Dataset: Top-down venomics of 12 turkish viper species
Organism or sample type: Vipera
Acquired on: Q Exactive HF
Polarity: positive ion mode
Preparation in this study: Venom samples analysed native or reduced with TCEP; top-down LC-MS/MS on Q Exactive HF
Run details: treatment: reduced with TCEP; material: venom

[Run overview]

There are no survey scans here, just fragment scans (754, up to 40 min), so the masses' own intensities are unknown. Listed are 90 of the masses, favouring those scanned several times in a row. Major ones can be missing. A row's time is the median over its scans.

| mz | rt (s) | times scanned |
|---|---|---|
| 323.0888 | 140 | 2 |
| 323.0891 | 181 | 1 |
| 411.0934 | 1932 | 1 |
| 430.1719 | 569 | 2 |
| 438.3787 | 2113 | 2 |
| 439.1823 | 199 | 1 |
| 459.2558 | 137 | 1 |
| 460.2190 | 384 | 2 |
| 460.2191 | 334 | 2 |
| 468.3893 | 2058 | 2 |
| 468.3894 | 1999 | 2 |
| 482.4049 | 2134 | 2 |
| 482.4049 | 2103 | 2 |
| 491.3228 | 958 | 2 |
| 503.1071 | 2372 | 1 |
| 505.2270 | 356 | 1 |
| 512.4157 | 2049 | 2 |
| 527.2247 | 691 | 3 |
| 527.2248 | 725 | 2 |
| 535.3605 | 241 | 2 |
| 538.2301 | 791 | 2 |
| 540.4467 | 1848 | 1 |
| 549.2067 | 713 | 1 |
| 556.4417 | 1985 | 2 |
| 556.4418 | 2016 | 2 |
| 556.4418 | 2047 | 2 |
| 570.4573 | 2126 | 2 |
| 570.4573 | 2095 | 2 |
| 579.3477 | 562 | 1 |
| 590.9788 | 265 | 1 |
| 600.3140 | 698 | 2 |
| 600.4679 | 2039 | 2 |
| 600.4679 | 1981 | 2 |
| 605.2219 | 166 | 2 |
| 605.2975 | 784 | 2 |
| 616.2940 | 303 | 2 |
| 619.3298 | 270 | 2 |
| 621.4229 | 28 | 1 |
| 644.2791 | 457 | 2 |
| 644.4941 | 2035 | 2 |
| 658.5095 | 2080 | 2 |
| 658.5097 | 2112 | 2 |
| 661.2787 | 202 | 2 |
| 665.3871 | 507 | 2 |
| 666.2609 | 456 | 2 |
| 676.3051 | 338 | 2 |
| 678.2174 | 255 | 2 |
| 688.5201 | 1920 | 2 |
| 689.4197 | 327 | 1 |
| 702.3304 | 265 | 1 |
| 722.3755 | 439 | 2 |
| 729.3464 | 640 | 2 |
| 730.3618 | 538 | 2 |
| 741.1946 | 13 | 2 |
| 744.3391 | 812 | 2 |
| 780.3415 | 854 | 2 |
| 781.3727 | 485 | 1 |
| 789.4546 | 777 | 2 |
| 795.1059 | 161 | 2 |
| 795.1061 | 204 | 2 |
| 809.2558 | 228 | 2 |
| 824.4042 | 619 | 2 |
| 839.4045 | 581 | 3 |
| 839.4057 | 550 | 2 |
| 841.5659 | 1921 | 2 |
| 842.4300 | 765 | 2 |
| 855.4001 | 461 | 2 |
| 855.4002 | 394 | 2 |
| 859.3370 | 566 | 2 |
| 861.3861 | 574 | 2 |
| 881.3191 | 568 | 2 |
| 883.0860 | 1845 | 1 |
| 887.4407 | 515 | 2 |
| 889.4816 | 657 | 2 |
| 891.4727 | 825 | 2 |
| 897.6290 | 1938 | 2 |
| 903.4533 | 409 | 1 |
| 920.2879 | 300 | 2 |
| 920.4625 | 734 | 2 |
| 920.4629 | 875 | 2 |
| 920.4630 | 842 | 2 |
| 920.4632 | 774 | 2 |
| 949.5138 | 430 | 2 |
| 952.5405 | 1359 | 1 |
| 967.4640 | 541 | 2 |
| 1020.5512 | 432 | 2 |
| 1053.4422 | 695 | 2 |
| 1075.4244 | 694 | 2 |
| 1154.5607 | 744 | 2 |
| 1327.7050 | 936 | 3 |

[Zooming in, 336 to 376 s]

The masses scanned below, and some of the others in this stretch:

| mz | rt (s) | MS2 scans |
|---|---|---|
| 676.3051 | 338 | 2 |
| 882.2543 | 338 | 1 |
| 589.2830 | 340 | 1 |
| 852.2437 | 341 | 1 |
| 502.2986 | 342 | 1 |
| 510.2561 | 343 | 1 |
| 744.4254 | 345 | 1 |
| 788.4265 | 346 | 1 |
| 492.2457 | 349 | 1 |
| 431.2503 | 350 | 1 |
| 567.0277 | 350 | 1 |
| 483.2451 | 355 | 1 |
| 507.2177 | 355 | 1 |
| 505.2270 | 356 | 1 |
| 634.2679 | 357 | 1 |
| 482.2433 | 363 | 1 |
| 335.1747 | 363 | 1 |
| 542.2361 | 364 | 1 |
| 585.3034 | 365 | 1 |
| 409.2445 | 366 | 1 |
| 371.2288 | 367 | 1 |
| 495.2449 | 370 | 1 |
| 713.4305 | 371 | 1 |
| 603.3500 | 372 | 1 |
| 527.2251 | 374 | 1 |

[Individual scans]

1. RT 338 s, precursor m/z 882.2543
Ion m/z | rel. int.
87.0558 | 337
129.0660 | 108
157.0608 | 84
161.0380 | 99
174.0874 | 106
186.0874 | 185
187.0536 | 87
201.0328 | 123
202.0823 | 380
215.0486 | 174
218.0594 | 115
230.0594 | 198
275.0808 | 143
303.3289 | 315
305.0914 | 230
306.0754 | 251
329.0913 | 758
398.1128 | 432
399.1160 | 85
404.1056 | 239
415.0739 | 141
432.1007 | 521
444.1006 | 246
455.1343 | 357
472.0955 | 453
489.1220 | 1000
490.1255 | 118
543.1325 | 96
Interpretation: Small ions: 174.0874 C6H12N3O3+, 157.0608 C6H9N2O3+, 129.0660 C5H9N2O2+, 87.0558 C3H7N2O+.

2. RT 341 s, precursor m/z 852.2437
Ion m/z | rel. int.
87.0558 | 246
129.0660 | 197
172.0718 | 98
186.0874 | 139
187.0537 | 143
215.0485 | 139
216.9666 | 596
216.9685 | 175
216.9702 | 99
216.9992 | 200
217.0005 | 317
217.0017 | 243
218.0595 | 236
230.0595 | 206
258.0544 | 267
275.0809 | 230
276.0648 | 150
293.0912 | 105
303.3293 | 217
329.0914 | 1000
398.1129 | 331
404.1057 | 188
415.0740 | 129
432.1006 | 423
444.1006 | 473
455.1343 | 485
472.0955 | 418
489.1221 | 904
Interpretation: Small ions: 172.0718 C6H10N3O3+, 129.0660 C5H9N2O2+.

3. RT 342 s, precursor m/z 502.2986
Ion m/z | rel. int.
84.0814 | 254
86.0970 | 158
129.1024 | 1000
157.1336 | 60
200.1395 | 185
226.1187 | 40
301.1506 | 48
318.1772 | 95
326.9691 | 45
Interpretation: Tentative composition C21H40N7O7+.
Fragment ions:
m/z 84.0814 C5H10N+
m/z 86.0970 C5H12N+
m/z 157.1336 C8H17N2O+
m/z 200.1395 C9H18N3O2+
m/z 226.1187 C10H16N3O3+
m/z 301.1506 C12H21N4O5+
m/z 318.1772 C12H24N5O5+

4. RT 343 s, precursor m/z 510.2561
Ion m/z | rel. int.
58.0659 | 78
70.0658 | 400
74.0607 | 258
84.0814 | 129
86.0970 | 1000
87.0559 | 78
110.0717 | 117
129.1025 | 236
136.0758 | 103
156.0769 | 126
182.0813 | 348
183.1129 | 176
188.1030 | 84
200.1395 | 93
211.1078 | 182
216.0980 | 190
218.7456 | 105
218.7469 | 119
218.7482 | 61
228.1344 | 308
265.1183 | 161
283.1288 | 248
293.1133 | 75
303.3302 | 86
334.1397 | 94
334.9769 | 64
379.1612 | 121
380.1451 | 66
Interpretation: Tentative composition C23H36N5O8+. Another ion of the same compound would help confirm this.
Fragment ions:
m/z 58.0659 C3H8N+
m/z 70.0658 C4H8N+
m/z 74.0607 C3H8NO+
m/z 84.0814 C5H10N+
m/z 86.0970 C5H12N+
m/z 87.0559 C3H7N2O+
m/z 110.0717 C5H8N3+
m/z 136.0758 C8H10NO+
m/z 156.0769 C6H10N3O2+
m/z 182.0813 C9H12NO3+
m/z 183.1129 C9H15N2O2+
m/z 188.1030 C7H14N3O3+
m/z 200.1395 C9H18N3O2+
m/z 211.1078 C10H15N2O3+
m/z 216.0980 C8H14N3O4+
m/z 228.1344 C10H18N3O3+
m/z 265.1183 C13H17N2O4+
m/z 283.1288 C13H19N2O5+
m/z 293.1133 C14H17N2O5+
m/z 334.1397 C16H20N3O5+
m/z 379.1612 C17H23N4O6+
m/z 380.1451 C17H22N3O7+

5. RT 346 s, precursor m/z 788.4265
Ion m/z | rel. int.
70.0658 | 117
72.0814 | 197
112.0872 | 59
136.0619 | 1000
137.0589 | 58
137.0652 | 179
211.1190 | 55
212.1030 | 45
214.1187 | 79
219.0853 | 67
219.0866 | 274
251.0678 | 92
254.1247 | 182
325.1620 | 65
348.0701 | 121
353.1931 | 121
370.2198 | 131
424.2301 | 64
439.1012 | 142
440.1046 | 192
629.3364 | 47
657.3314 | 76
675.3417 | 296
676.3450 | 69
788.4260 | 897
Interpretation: Small ions: 136.0619 C5H6N5+, 112.0872 C5H10N3+. Possible markers: 136.0619 (protonated adenine).

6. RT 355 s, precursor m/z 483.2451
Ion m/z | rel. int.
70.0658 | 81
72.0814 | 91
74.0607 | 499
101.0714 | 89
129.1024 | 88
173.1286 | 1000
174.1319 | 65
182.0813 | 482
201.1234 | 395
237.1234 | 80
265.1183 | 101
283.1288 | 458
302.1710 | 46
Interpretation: Small ions: 173.1286 C8H17N2O2+, 101.0714 C4H9N2O+.

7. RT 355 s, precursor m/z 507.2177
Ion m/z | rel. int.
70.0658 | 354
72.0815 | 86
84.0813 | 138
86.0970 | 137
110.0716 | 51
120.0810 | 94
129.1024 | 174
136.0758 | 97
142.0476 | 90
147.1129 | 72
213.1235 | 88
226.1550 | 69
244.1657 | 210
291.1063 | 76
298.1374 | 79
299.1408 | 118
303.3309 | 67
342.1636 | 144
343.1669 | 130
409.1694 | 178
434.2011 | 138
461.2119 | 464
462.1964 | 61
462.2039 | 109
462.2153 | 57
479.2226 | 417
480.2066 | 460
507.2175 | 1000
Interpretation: Neutral losses: HCN to 480.2066, CO to 479.2226, CH3NO to 462.1964, CH2O2 to 461.2119. Small ions: 147.1129 C6H15N2O2+, 136.0758 C8H10NO+, 120.0810 C8H10N+, 110.0716 C5H8N3+. Possible markers: 136.0758 (tyrosine immonium), 120.0810 (phenylalanine immonium).

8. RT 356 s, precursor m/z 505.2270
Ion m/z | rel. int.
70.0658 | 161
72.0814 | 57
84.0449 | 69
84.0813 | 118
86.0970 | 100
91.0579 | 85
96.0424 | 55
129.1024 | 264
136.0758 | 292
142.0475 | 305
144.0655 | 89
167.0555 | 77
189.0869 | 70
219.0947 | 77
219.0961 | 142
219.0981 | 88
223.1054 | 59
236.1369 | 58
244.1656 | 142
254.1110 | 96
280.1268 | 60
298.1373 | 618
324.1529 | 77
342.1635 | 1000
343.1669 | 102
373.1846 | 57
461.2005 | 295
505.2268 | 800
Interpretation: Small ions: 144.0655 C6H10NO3+, 136.0758 C8H10NO+, 86.0970 C5H12N+, 84.0813 C5H10N+, 84.0449 C4H6NO+. Possible markers: 136.0758 (tyrosine immonium).

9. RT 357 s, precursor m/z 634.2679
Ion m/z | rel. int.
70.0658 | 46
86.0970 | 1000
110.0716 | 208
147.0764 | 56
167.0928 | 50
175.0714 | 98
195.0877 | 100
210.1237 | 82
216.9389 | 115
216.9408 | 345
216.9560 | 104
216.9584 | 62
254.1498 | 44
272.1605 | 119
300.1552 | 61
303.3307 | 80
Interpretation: Small ions: 147.0764 C5H11N2O3+, 110.0716 C5H8N3+, 86.0970 C5H12N+. Possible markers: 110.0716 (histidine immonium), 86.0970 (leucine or isoleucine immonium).

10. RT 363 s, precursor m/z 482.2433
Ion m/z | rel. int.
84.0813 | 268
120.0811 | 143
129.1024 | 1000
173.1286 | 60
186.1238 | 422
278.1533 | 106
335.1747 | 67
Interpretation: Tentative formulas, best first: C30H32N3O3+, score 0.71; C22H36N5O5S+, score 0.14. The first would be C30H31N3O3 as [M+H]+. Under C30H32N3O3+: assigned ions: 335.1747 C21H23N2O2+, 278.1533 C19H20NO+, 186.1238 C8H16N3O2+, 173.1286 C8H17N2O2+, 120.0811 C8H10N+, 84.0813 C5H10N+.

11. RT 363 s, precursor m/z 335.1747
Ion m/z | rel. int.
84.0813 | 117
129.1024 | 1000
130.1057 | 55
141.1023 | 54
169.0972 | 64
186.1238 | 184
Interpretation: Tentative composition C13H27N4O4S+.
Ranked candidates for C13H26N4O4S [M+H]+:
Lys-Gly-Met, CSCCC(NC(=O)CNC(=O)C(N)CCCCN)C(=O)O (17%)
Met-Lys-Gly, CSCCC(N)C(=O)NC(CCCCN)C(=O)NCC(=O)O (6%)
Gly-Lys-Met, CSCCC(NC(=O)C(CCCCN)NC(=O)CN)C(=O)O (4%)
not listed (73%)
Fragment ions:
m/z 84.0813 C5H10N+
m/z 141.1023 C7H13N2O+
m/z 169.0972 C8H13N2O2+
m/z 186.1238 C8H16N3O2+

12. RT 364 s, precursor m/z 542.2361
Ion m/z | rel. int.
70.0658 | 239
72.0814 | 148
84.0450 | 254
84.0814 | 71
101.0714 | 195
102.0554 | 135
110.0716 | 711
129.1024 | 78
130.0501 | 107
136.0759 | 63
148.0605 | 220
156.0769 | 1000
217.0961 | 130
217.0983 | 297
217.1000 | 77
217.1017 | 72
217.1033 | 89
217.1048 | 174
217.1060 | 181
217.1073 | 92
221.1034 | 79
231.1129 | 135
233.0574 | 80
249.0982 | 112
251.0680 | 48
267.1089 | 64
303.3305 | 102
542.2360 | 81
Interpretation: C25H32N7O7+; most likely C25H31N7O7 as [M+H]+. No structure assigned. This scan alone may not settle the call.
Fragment ions:
m/z 70.0658 C4H8N+
m/z 72.0814 C4H10N+
m/z 84.0450 C4H6NO+
m/z 84.0814 C5H10N+
m/z 101.0714 C4H9N2O+
m/z 102.0554 C4H8NO2+
m/z 110.0716 C5H8N3+
m/z 130.0501 C5H8NO3+
m/z 136.0759 C8H10NO+
m/z 148.0605 C5H10NO4+
m/z 156.0769 C6H10N3O2+
m/z 217.0961 C10H11N5O+•
m/z 217.1017 C17H13+
m/z 217.1048 C6H13N6O3+
m/z 217.1073 C10H17O5+
m/z 221.1034 C10H13N4O2+
m/z 231.1129 C13H15N2O2+
m/z 249.0982 C11H13N4O3+
m/z 251.0680 C12H7N6O+
m/z 267.1089 C11H15N4O4+
m/z 542.2360 precursor

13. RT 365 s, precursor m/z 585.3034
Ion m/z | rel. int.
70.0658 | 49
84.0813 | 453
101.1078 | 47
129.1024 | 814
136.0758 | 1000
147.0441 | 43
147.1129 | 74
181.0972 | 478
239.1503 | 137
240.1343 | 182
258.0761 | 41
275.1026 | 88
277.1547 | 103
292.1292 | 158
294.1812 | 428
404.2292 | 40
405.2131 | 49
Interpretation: Small ions: 147.1129 C6H15N2O2+, 136.0758 C8H10NO+. Possible markers: 136.0758 (tyrosine immonium).

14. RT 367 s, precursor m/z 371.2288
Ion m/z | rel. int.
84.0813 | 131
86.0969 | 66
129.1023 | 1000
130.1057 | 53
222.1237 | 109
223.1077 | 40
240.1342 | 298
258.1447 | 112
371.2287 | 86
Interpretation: Ion formula C17H31N4O5+; adduct and structure open.
Ranked candidates:
Glu-Lys-Leu, CC(C)CC(NC(=O)C(CCCCN)NC(=O)C(N)CCC(=O)O)C(=O)O as [M+H-H2O]+ (6%)
CC(C)CC(NC(=O)C(CCCCN)NC(=O)C1CCC(=O)N1)C(=O)O as [M+H]+ (in silico) (4%)
Glu-Lys-Ile, CCC(C)C(NC(=O)C(CCCCN)NC(=O)C(N)CCC(=O)O)C(=O)O as [M+H-H2O]+ (4%)
not listed (86%)
Fragment ions:
m/z 84.0813 C5H10N+
m/z 86.0969 C5H12N+
m/z 222.1237 C11H16N3O2+
m/z 223.1077 C11H15N2O3+
m/z 240.1342 C11H18N3O3+
m/z 258.1447 C11H20N3O4+
m/z 371.2287 precursor

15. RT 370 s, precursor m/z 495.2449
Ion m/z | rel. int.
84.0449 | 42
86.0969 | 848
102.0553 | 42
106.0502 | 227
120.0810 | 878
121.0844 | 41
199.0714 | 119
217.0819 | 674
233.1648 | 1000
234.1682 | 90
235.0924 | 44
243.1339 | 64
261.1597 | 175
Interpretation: Ion formula C23H35N4O8+; adduct and structure open.
Fragment ions:
m/z 84.0449 C4H6NO+
m/z 86.0969 C5H12N+
m/z 102.0553 C4H8NO2+
m/z 106.0502 C3H8NO3+
m/z 120.0810 C8H10N+
m/z 199.0714 C8H11N2O4+
m/z 217.0819 C8H13N2O5+
m/z 233.1648 C14H21N2O+
m/z 235.0924 C8H15N2O6+
m/z 243.1339 C11H19N2O4+
m/z 261.1597 C15H21N2O2+

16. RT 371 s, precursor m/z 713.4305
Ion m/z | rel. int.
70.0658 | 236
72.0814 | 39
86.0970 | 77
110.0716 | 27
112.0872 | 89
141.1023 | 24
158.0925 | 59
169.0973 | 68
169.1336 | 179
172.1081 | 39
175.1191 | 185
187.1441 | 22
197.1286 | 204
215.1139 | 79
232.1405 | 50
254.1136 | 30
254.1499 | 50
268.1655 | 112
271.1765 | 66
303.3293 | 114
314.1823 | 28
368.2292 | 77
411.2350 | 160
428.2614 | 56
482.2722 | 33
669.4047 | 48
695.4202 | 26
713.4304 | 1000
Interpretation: C31H57N10O9+; most likely C31H56N10O9 as [M+H]+. No structure assigned. Class: Polypeptides.
Fragment ions:
m/z 70.0658 C4H8N+
m/z 72.0814 C4H10N+
m/z 86.0970 C5H12N+
m/z 110.0716 C5H8N3+
m/z 112.0872 C5H10N3+
m/z 141.1023 C7H13N2O+
m/z 158.0925 C6H12N3O2+
m/z 169.0973 C8H13N2O2+
m/z 169.1336 C9H17N2O+
m/z 172.1081 C7H14N3O2+
m/z 175.1191 C6H15N4O2+
m/z 187.1441 C9H19N2O2+
m/z 197.1286 C10H17N2O2+
m/z 215.1139 C8H15N4O3+
m/z 232.1405 C8H18N5O3+
m/z 254.1136 C11H16N3O4+
m/z 254.1499 C12H20N3O3+
m/z 268.1655 C13H22N3O3+
m/z 271.1765 C12H23N4O3+
m/z 314.1823 C13H24N5O4+
m/z 482.2722 C21H36N7O6+
m/z 669.4047 C29H53N10O8+ (loss of C2H4O)
m/z 695.4202 C31H55N10O8+ (loss of H2O)
m/z 713.4304 precursor

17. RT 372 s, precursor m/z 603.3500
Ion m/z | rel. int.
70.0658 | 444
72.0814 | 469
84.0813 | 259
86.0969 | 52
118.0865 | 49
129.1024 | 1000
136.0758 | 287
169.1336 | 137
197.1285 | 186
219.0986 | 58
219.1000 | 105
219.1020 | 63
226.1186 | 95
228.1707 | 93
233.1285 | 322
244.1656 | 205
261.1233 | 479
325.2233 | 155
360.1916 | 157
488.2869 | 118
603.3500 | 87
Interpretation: C30H47N6O7+; most likely C30H46N6O7 as [M+H]+. No structure assigned. Class: Polypeptides.
Fragment ions:
m/z 70.0658 C4H8N+
m/z 72.0814 C4H10N+
m/z 84.0813 C5H10N+
m/z 86.0969 C5H12N+
m/z 118.0865 C5H12NO2+
m/z 136.0758 C8H10NO+
m/z 169.1336 C9H17N2O+
m/z 197.1285 C10H17N2O2+
m/z 219.1020 C13H15O3+
m/z 226.1186 C10H16N3O3+
m/z 228.1707 C11H22N3O2+
m/z 233.1285 C13H17N2O2+
m/z 244.1656 C11H22N3O3+
m/z 261.1233 C14H17N2O3+
m/z 325.2233 C16H29N4O3+
m/z 360.1916 C19H26N3O4+
m/z 488.2869 C25H38N5O5+
m/z 603.3500 precursor

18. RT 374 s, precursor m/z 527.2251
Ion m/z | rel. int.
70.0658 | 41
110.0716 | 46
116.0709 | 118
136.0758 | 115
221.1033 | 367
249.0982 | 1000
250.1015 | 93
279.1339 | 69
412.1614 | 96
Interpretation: C25H31N6O7+; most likely C25H30N6O7 as [M+H]+. No structure assigned.
Ranked candidates for C25H30N6O7 [M+H]+:
O=C1CCC(C(=O)NC(Cc2cnc[nH]2)C(=O)NC(Cc2ccc(O)cc2)C(=O)N2CCCC2C(=O)O)N1 (in silico) (21%)
not listed (79%)
Fragment ions:
m/z 70.0658 C4H8N+
m/z 110.0716 C5H8N3+
m/z 116.0709 C5H10NO2+
m/z 136.0758 C8H10NO+
m/z 221.1033 C10H13N4O2+
m/z 249.0982 C11H13N4O3+
m/z 279.1339 C14H19N2O4+
m/z 412.1614 C20H22N5O5+

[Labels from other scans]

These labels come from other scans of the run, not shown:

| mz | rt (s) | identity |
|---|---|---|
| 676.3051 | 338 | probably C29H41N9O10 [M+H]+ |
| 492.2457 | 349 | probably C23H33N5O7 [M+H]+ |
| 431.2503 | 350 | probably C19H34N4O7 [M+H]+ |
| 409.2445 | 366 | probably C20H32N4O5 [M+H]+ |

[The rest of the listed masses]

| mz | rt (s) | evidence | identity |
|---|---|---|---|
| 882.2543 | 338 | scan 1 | no label |
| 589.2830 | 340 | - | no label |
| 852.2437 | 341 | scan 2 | no label |
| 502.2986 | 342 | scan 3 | tentatively C21H40N7O7+ |
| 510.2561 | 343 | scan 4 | tentatively C23H36N5O8+ |
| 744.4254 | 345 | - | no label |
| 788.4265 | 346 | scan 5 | no label |
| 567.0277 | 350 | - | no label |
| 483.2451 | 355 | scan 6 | no label |
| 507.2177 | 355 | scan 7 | no label |
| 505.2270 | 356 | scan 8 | no label |
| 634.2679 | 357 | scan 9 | no label |
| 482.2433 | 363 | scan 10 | no label |
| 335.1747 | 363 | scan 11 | tentatively C13H27N4O4S+ |
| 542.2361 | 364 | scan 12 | probably C25H31N7O7 [M+H]+ |
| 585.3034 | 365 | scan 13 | no label |
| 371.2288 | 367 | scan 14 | C17H31N4O5+ |
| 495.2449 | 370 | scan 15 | C23H35N4O8+ |
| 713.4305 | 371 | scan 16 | probably C31H56N10O9 [M+H]+ |
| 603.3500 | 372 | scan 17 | probably C30H46N6O7 [M+H]+ |
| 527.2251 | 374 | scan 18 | probably C25H30N6O7 [M+H]+ |